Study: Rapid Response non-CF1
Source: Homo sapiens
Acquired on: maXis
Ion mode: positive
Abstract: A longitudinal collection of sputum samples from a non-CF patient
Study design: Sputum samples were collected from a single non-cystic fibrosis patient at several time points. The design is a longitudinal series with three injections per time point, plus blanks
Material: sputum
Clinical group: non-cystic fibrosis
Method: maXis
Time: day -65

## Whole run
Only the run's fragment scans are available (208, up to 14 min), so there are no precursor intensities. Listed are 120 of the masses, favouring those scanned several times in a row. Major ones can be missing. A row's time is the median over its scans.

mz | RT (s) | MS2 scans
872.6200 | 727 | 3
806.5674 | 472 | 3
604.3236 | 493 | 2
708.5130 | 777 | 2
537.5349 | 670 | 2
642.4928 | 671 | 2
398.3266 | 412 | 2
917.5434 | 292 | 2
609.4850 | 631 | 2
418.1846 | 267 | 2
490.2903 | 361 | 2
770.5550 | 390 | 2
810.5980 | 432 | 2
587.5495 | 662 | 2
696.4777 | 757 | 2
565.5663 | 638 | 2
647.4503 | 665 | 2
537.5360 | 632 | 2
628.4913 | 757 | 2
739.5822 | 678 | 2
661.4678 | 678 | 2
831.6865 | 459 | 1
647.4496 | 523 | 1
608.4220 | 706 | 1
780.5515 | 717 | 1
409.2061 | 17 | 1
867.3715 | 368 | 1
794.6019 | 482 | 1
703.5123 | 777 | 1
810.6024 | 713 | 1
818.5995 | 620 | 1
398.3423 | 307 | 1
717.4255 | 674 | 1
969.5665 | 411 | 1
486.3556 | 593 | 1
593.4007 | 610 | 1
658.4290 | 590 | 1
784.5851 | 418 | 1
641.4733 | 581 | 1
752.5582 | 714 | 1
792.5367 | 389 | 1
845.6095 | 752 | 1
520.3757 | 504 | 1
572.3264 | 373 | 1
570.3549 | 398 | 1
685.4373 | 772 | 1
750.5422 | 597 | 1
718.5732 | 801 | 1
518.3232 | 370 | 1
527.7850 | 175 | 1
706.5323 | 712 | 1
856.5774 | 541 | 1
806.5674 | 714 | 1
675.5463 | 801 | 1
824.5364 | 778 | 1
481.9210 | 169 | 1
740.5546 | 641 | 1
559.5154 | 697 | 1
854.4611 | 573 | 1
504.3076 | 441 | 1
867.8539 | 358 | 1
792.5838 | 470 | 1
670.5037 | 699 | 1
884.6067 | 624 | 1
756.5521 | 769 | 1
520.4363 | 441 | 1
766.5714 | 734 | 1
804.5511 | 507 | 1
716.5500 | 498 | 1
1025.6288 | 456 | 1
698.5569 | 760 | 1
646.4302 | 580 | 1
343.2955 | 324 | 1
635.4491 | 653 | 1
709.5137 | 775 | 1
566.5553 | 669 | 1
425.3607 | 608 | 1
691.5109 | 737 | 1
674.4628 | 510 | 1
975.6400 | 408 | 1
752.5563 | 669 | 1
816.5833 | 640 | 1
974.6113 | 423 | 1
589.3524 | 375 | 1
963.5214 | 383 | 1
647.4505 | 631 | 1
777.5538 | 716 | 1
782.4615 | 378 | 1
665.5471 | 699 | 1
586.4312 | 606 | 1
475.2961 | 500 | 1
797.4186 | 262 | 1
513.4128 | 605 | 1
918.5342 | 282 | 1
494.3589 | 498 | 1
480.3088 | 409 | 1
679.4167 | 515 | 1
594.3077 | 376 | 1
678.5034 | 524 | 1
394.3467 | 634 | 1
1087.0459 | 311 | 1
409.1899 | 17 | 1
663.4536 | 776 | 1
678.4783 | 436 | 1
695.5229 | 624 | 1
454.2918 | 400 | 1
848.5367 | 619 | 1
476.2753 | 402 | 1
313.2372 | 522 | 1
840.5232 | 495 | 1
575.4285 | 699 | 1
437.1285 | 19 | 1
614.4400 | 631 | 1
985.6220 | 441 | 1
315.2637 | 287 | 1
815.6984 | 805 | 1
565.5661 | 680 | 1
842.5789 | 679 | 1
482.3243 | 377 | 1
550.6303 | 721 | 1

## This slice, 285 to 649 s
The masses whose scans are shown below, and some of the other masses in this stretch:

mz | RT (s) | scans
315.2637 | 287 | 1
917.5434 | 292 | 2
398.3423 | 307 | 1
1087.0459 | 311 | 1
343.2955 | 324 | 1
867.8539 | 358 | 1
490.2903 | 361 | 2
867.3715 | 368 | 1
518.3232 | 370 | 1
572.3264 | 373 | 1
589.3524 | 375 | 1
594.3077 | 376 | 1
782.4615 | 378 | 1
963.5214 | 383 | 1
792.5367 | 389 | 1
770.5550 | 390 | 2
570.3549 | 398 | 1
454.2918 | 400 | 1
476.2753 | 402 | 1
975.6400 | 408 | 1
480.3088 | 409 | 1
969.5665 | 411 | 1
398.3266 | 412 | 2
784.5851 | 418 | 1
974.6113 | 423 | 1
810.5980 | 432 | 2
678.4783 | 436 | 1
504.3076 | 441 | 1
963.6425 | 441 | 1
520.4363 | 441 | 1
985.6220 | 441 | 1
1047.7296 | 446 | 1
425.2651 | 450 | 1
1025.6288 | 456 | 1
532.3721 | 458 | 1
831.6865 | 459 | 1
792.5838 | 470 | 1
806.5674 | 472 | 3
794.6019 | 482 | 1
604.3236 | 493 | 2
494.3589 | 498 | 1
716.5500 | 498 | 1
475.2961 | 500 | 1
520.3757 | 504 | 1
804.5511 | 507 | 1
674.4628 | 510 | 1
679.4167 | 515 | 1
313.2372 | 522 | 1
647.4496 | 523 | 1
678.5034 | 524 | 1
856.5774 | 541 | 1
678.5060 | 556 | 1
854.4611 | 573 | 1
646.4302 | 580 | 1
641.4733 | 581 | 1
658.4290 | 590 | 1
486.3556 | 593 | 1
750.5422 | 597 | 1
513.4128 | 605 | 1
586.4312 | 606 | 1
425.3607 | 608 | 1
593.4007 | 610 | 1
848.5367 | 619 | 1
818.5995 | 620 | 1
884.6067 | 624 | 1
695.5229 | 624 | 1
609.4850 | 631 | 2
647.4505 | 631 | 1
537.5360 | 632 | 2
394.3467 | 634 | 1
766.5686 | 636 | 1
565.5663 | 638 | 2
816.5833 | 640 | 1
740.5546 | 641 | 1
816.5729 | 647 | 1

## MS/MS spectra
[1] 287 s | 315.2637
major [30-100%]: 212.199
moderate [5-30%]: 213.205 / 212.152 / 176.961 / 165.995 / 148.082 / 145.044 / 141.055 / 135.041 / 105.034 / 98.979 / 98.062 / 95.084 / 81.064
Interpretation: Best ion formula, uncertain: C17H35N2O3+. This scan alone may not settle the call. Some main peaks are unassigned, so the spectrum may be mixed.

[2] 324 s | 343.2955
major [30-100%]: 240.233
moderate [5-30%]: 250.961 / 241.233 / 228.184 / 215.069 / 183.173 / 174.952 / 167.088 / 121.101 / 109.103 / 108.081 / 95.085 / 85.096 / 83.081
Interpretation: The ion is C19H39N2O3+.

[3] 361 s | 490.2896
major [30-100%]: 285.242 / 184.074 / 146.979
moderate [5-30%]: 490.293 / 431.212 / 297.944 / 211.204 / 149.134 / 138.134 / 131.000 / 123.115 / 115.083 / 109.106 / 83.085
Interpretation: A weak lead: LPC 14:0, C22H46NO7P, [M+Na]+.

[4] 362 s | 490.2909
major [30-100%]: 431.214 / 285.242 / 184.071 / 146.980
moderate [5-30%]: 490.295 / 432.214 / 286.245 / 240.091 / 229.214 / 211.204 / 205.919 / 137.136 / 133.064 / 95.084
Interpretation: A weak lead: LPC 14:0, C22H46NO7P, [M+Na]+.

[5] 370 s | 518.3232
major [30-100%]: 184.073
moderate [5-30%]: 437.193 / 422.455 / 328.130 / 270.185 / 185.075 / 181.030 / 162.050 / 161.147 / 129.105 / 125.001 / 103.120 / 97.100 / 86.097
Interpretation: A weak lead: LPC 18:3, C26H48NO7P, [M+H]+.
Peaks:
270.185: C18H24NO+
86.097: C5H12N+

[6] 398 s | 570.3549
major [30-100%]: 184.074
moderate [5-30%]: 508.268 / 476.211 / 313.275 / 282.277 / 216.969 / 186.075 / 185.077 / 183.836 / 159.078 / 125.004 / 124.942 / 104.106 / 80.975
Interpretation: Best ion formula, uncertain: C30H53NO7P+. Likely class: Glycerophospholipids.
Peaks:
313.275: C19H37O3+
104.106: C5H14NO+

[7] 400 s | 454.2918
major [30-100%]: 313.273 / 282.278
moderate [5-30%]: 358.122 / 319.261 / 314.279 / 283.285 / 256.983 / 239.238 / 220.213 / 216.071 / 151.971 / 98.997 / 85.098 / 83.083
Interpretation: A weak lead: LPE 16:0, C21H44NO7P, [M+H]+.
Peaks:
313.273: C19H37O3+
282.278: C18H36NO+

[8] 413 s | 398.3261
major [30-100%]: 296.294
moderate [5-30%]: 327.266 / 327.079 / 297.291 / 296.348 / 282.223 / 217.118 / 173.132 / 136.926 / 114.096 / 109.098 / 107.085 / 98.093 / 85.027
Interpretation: Best ion formula, uncertain: C23H44NO4+.
Peaks:
327.266: C23H35O+
296.294: C19H38NO+
173.132: C13H17+
107.085: C8H11+
85.027: C4H5O2+

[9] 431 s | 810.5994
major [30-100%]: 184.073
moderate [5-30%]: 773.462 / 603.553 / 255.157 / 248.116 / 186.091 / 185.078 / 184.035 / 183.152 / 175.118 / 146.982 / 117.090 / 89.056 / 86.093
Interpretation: Probably PC 38:4, C46H84NO8P, as [M+H]+.
Peaks:
255.157: C14H23O4+
186.091: C12H12NO+
117.090: C6H13O2+

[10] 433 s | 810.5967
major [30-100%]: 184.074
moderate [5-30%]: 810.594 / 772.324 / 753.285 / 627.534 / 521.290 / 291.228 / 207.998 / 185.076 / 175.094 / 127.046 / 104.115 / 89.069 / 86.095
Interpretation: Probably PC 38:4, C46H84NO8P, as [M+H]+.
Peaks:
810.594: C46H85NO8P+ (precursor)
627.534: C41H71O4+

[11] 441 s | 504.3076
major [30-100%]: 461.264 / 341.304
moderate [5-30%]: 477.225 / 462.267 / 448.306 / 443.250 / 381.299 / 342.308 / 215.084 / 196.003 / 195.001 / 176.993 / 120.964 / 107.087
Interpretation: Probably LPE 18:0, C23H48NO7P, as [M+Na]+.
Peaks:
461.264: C21H43NaO7P+ loss of C2H5N
341.304: C21H41O3+
176.993: C3H7NaO5P+

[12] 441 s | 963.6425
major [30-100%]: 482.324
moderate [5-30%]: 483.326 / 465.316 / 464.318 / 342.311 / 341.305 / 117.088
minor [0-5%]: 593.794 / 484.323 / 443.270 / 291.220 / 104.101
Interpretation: Appears at about the same time as scan 11, and the two masses fit one molecule, C23H48NO7P, as [M+Na]+ there and [2M+H]+ here. The ion is then C46H97N2O14P2+.
Peaks:
341.305: C21H41O3+

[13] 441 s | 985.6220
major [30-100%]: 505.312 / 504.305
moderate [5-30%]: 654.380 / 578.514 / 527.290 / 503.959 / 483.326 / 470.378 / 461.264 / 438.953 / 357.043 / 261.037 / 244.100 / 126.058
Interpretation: Comes out with scan 11, and the two masses fit one molecule, C23H48NO7P, as [M+Na]+ there and [2M+Na]+ here. A weak lead: LPE 18:0, C23H48NO7P, [2M+Na]+. Another ion of the same compound would help confirm this.

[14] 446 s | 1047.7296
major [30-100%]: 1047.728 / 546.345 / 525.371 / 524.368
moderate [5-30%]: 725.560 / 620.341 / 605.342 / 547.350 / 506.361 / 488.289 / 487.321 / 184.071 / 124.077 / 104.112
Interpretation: Best ion formula, uncertain: C52H109N2O14P2+. Another ion of the same compound would help confirm this. Some main peaks are unassigned, so the spectrum may be mixed.

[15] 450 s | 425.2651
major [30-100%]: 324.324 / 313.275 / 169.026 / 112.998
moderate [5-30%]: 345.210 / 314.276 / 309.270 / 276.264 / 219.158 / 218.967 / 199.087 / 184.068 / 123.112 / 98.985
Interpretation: Best ion formula, uncertain: C20H42O7P+. Some main peaks are unassigned, so the spectrum may be mixed.

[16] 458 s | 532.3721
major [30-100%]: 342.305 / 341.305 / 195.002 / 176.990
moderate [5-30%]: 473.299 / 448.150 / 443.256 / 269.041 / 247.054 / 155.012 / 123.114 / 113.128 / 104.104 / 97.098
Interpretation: Best ion formula, uncertain: C26H56NNaO6P+. Another ion of the same compound would help confirm this.
Peaks:
473.299: C23H47NaO6P+ loss of C3H9N
341.305: C21H41O3+
195.002: C3H9NaO6P+

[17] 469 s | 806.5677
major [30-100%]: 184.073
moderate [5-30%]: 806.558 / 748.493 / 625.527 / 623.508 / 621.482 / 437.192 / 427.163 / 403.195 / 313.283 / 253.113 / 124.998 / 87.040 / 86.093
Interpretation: Probably PC 38:6, C46H80NO8P, as [M+H]+.
Peaks:
748.493: C42H71NO8P+ loss of C4H10
621.482: C34H70O7P+

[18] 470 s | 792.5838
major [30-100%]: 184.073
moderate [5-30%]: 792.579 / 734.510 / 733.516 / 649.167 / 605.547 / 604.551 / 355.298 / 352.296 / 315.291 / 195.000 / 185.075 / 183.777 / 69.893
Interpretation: A weak lead: PC O-38:6, C46H82NO7P, [M+H]+.
Peaks:
734.510: C42H73NO7P+ loss of C4H10
733.516: C43H74O7P+ loss of C3H9N
605.547: C39H73O4+
355.298: C25H39O+
352.296: C18H43NO3P+

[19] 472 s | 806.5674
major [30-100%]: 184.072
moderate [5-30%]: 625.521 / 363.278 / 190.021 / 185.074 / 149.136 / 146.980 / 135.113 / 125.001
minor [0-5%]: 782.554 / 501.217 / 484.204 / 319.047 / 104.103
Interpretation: C46H81NO8P+; most likely C46H80NO8P as [M+H]+. No structure assigned. Likely class: Glycerophospholipids.
Peaks:
125.001: C2H6O4P+

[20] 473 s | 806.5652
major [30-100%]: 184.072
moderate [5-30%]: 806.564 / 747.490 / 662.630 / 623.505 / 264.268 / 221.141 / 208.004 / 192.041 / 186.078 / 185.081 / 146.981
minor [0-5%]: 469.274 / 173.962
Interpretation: Probably PC 38:6, C46H80NO8P, as [M+H]+.
Peaks:
623.505: C41H67O4+
264.268: C18H34N+
192.041: C6H11NO4P+
185.081: C9H13O4+

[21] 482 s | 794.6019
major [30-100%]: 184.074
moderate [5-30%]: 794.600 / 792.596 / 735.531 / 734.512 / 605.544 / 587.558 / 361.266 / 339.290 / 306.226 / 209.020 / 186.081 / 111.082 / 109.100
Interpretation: Probably PC O-38:5, C46H84NO7P, as [M+H]+.
Peaks:
735.531: C43H76O7P+ loss of C3H9N
339.290: C21H39O3+
209.020: C6H10O6P+
109.100: C8H13+

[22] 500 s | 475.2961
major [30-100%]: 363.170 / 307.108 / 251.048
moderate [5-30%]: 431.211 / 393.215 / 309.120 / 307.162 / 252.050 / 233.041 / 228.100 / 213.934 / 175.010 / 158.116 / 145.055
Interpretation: Best ion formula, uncertain: C28H44O4P+. This scan alone may not settle the call.

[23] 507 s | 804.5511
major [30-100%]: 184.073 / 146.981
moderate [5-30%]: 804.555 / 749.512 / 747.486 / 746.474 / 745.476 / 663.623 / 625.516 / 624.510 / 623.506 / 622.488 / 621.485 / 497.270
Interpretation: Best ion formula, uncertain: C46H79NO8P+. This scan alone may not settle the call.
Peaks:
804.555: C46H79NO8P+ (precursor)
749.512: C43H74O8P+ loss of C3H5N
747.486: C42H70NO8P+•
746.474: C42H69NO8P+ loss of C4H10
745.476: C43H70O8P+ loss of C3H9N

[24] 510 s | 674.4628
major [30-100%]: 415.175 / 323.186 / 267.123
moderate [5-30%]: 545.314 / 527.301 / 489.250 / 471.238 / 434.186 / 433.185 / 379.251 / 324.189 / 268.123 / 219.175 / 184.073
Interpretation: [M+NH4]+ of C39H60O8, probably CC(C)(C)c1cc(CCC(=O)OCC(CO)(CO)COC(=O)CCc2cc(C(C)(C)C)c(O)c(C(C)(C)C)c2)cc(C(C)(C)C)c1O.
Peaks:
489.250: C27H37O8+
433.185: C23H29O8+
379.251: C25H33NO2+•
323.186: C18H27O5+
268.123: C21H16+•
267.123: C14H19O5+
219.175: C15H23O+
Chance of each structure for C39H60O8 [M+NH4]+:
CC(C)(C)c1cc(CCC(=O)OCC(CO)(CO)COC(=O)CCc2cc(C(C)(C)C)c(O)c(C(C)(C)C)c2)cc(C(C)(C)C)c1O: 77%
other: 23%

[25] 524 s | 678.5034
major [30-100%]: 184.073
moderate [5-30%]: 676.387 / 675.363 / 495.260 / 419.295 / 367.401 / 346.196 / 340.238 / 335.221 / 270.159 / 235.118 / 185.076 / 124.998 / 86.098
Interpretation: Probably PC 28:0, C36H72NO8P, as [M+H]+.
Peaks:
335.221: C20H31O4+

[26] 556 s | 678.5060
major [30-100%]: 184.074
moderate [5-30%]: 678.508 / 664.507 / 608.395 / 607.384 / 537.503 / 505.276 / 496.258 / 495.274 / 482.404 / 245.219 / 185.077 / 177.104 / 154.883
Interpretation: Probably PC 28:0, C36H72NO8P, as [M+H]+.

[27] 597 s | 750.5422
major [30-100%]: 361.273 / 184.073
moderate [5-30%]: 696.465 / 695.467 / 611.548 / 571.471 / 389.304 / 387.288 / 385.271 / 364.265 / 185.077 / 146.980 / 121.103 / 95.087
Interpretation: C43H77NO7P+; most likely C43H78NO8P as [M+H-H2O]+. No structure assigned.
Peaks:
571.471: C37H63O4+
389.304: C25H41O3+
387.288: C25H39O3+
364.265: C25H34NO+
361.273: C23H37O3+

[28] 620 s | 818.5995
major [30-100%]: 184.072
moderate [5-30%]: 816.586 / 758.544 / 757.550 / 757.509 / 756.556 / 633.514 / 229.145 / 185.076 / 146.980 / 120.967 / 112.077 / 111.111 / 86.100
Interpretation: Probably PC O-40:7, C48H84NO7P, as [M+H]+.
Peaks:
758.544: C45H77NO6P+ loss of C3H8O
757.550: C46H78O6P+ loss of C2H7NO

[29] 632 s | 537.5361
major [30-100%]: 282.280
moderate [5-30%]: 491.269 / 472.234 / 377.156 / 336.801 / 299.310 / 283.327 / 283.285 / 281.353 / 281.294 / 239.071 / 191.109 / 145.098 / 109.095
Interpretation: C34H69N2O2+; most likely C34H68N2O2 as [M+H]+. No structure assigned.
Peaks:
282.280: C18H36NO+
281.294: C18H37N2+
Chance of each structure for C34H68N2O2 [M+H]+:
N-[2-(hexadecanoylamino)ethyl]hexadecanamide, CCCCCCCCCCCCCCCC(=O)NCCNC(=O)CCCCCCCCCCCCCCC: 38%
2-hexyl-N-[2-(2-hexyldecanoylamino)ethyl]decanamide, CCCCCCCCC(CCCCCC)C(=O)NCCNC(=O)C(CCCCCC)CCCCCCCC: 3%
other: 59%

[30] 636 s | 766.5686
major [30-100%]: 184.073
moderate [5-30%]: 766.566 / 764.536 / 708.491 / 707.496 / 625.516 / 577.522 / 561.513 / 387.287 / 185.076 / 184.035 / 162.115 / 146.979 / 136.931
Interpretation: Best ion formula, uncertain: C44H81NO7P+. Likely class: Glycerophospholipids.
Peaks:
766.566: C44H81NO7P+ (precursor)
708.491: C40H71NO7P+ loss of C4H10
707.496: C41H72O7P+ loss of C3H9N
387.287: C25H39O3+

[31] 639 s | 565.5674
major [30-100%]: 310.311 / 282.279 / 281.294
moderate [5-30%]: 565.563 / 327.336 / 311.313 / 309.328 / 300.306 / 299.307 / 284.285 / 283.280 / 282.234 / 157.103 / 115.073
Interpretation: Likely N-[2-(hexadecanoylamino)ethyl]octadecanamide, CCCCCCCCCCCCCCCCCC(=O)NCCNC(=O)CCCCCCCCCCCCCCC or a close isomer (C36H72N2O2, [M+H]+).
Peaks:
565.563: C36H73N2O2+ (precursor)
327.336: C20H43N2O+
310.311: C20H40NO+
309.328: C20H41N2+
282.279: C18H36NO+
281.294: C18H37N2+

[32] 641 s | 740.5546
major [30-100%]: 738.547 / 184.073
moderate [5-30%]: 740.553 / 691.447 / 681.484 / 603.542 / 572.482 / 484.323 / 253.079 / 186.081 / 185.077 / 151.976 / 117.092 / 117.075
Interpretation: Probably PC O-34:4, C42H78NO7P, as [M+H]+.
Peaks:
681.484: C39H70O7P+ loss of C3H9N

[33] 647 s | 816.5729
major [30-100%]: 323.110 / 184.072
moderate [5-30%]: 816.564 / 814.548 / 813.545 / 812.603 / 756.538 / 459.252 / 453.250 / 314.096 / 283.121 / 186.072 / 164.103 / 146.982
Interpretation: A weak lead: PC 36:3;O2, C44H82NO10P, [M+H]+.
Peaks:
816.564: C44H83NO10P+ (precursor)
459.252: C23H40O7P+
283.121: C17H17NO3+•

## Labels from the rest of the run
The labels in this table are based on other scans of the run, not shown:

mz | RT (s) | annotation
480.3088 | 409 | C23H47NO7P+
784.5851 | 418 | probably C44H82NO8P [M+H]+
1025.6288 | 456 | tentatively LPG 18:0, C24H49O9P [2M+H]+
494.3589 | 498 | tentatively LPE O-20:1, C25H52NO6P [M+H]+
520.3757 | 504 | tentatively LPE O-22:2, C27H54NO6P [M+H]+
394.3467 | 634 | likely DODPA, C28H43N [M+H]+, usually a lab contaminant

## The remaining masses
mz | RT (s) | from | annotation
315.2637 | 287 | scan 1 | tentatively C17H35N2O3+ (the spectrum may be mixed)
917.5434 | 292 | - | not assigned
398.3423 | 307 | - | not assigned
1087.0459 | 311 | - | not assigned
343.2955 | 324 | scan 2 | probably C19H39N2O3+
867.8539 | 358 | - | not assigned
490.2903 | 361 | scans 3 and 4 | tentatively LPC 14:0, C22H46NO7P [M+Na]+
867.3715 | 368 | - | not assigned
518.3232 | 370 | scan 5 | tentatively LPC 18:3, C26H48NO7P [M+H]+
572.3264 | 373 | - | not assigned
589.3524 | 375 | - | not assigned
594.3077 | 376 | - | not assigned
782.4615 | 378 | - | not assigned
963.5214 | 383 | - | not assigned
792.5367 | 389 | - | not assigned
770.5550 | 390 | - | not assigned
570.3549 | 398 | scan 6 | tentatively C30H53NO7P+
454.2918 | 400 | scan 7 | tentatively LPE 16:0, C21H44NO7P [M+H]+
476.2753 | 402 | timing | probably [M+Na]+ of the molecule that gives 454.2918 (tentatively LPE 16:0)
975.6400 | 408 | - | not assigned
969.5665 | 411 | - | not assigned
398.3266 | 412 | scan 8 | tentatively C23H44NO4+
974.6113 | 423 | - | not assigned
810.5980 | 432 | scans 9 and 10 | likely PC 38:4, C46H84NO8P [M+H]+
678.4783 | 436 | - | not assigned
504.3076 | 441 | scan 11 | likely LPE 18:0, C23H48NO7P [M+Na]+
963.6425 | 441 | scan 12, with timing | probably [2M+H]+ of the molecule that gives 504.3076 (likely LPE 18:0)
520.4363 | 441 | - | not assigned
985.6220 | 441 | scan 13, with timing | probably [2M+Na]+ of the molecule that gives 504.3076 (likely LPE 18:0)
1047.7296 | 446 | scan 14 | tentatively C52H109N2O14P2+ (the spectrum may be mixed)
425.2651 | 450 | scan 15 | tentatively C20H42O7P+ (the spectrum may be mixed)
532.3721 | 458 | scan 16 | tentatively C26H56NNaO6P+
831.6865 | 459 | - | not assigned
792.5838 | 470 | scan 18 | tentatively PC O-38:6, C46H82NO7P [M+H]+
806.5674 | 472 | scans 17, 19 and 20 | likely PC 38:6, C46H80NO8P [M+H]+
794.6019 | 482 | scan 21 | likely PC O-38:5, C46H84NO7P [M+H]+
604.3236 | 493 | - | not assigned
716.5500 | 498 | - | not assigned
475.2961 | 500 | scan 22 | tentatively C28H44O4P+
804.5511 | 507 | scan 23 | tentatively C46H79NO8P+
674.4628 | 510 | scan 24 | likely CC(C)(C)c1cc(CCC(=O)OCC(CO)(CO)COC(=O)CCc2cc(C(C)(C)C)c(O)c(C(C)(C)C)c2)cc(C(C)(C)C)c1O, C39H60O8 [M+NH4]+, usually a lab contaminant
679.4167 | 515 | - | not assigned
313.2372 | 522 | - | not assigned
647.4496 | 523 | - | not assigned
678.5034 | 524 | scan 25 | likely PC 28:0, C36H72NO8P [M+H]+
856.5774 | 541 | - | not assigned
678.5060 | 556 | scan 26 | likely PC 28:0, C36H72NO8P [M+H]+
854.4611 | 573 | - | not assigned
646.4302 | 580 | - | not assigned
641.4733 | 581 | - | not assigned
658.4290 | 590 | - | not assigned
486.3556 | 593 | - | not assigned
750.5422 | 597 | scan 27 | probably C43H78NO8P [M+H-H2O]+
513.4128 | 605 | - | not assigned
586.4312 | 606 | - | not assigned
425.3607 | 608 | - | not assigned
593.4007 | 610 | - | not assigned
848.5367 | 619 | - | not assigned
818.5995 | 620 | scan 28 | likely PC O-40:7, C48H84NO7P [M+H]+
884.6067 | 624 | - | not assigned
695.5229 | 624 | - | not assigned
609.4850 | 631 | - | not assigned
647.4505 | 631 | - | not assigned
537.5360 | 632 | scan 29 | probably C34H68N2O2 [M+H]+
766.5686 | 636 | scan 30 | tentatively C44H81NO7P+
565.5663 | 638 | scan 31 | likely N-[2-(hexadecanoylamino)ethyl]octadecanamide or an isomer, C36H72N2O2 [M+H]+, usually a lab contaminant
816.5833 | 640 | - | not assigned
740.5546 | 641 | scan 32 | likely PC O-34:4, C42H78NO7P [M+H]+
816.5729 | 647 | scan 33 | tentatively PC 36:3;O2, C44H82NO10P [M+H]+

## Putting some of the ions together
- At 400 s, 2 masses probably come from one molecule, tentatively LPE 16:0 (C21H44NO7P): 454.2918 [M+H]+ and 476.2753 [M+Na]+.
- At 441 s, 3 masses probably come from one molecule, likely LPE 18:0 (C23H48NO7P): 504.3076 [M+Na]+, 963.6425 [2M+H]+ and 985.6220 [2M+Na]+.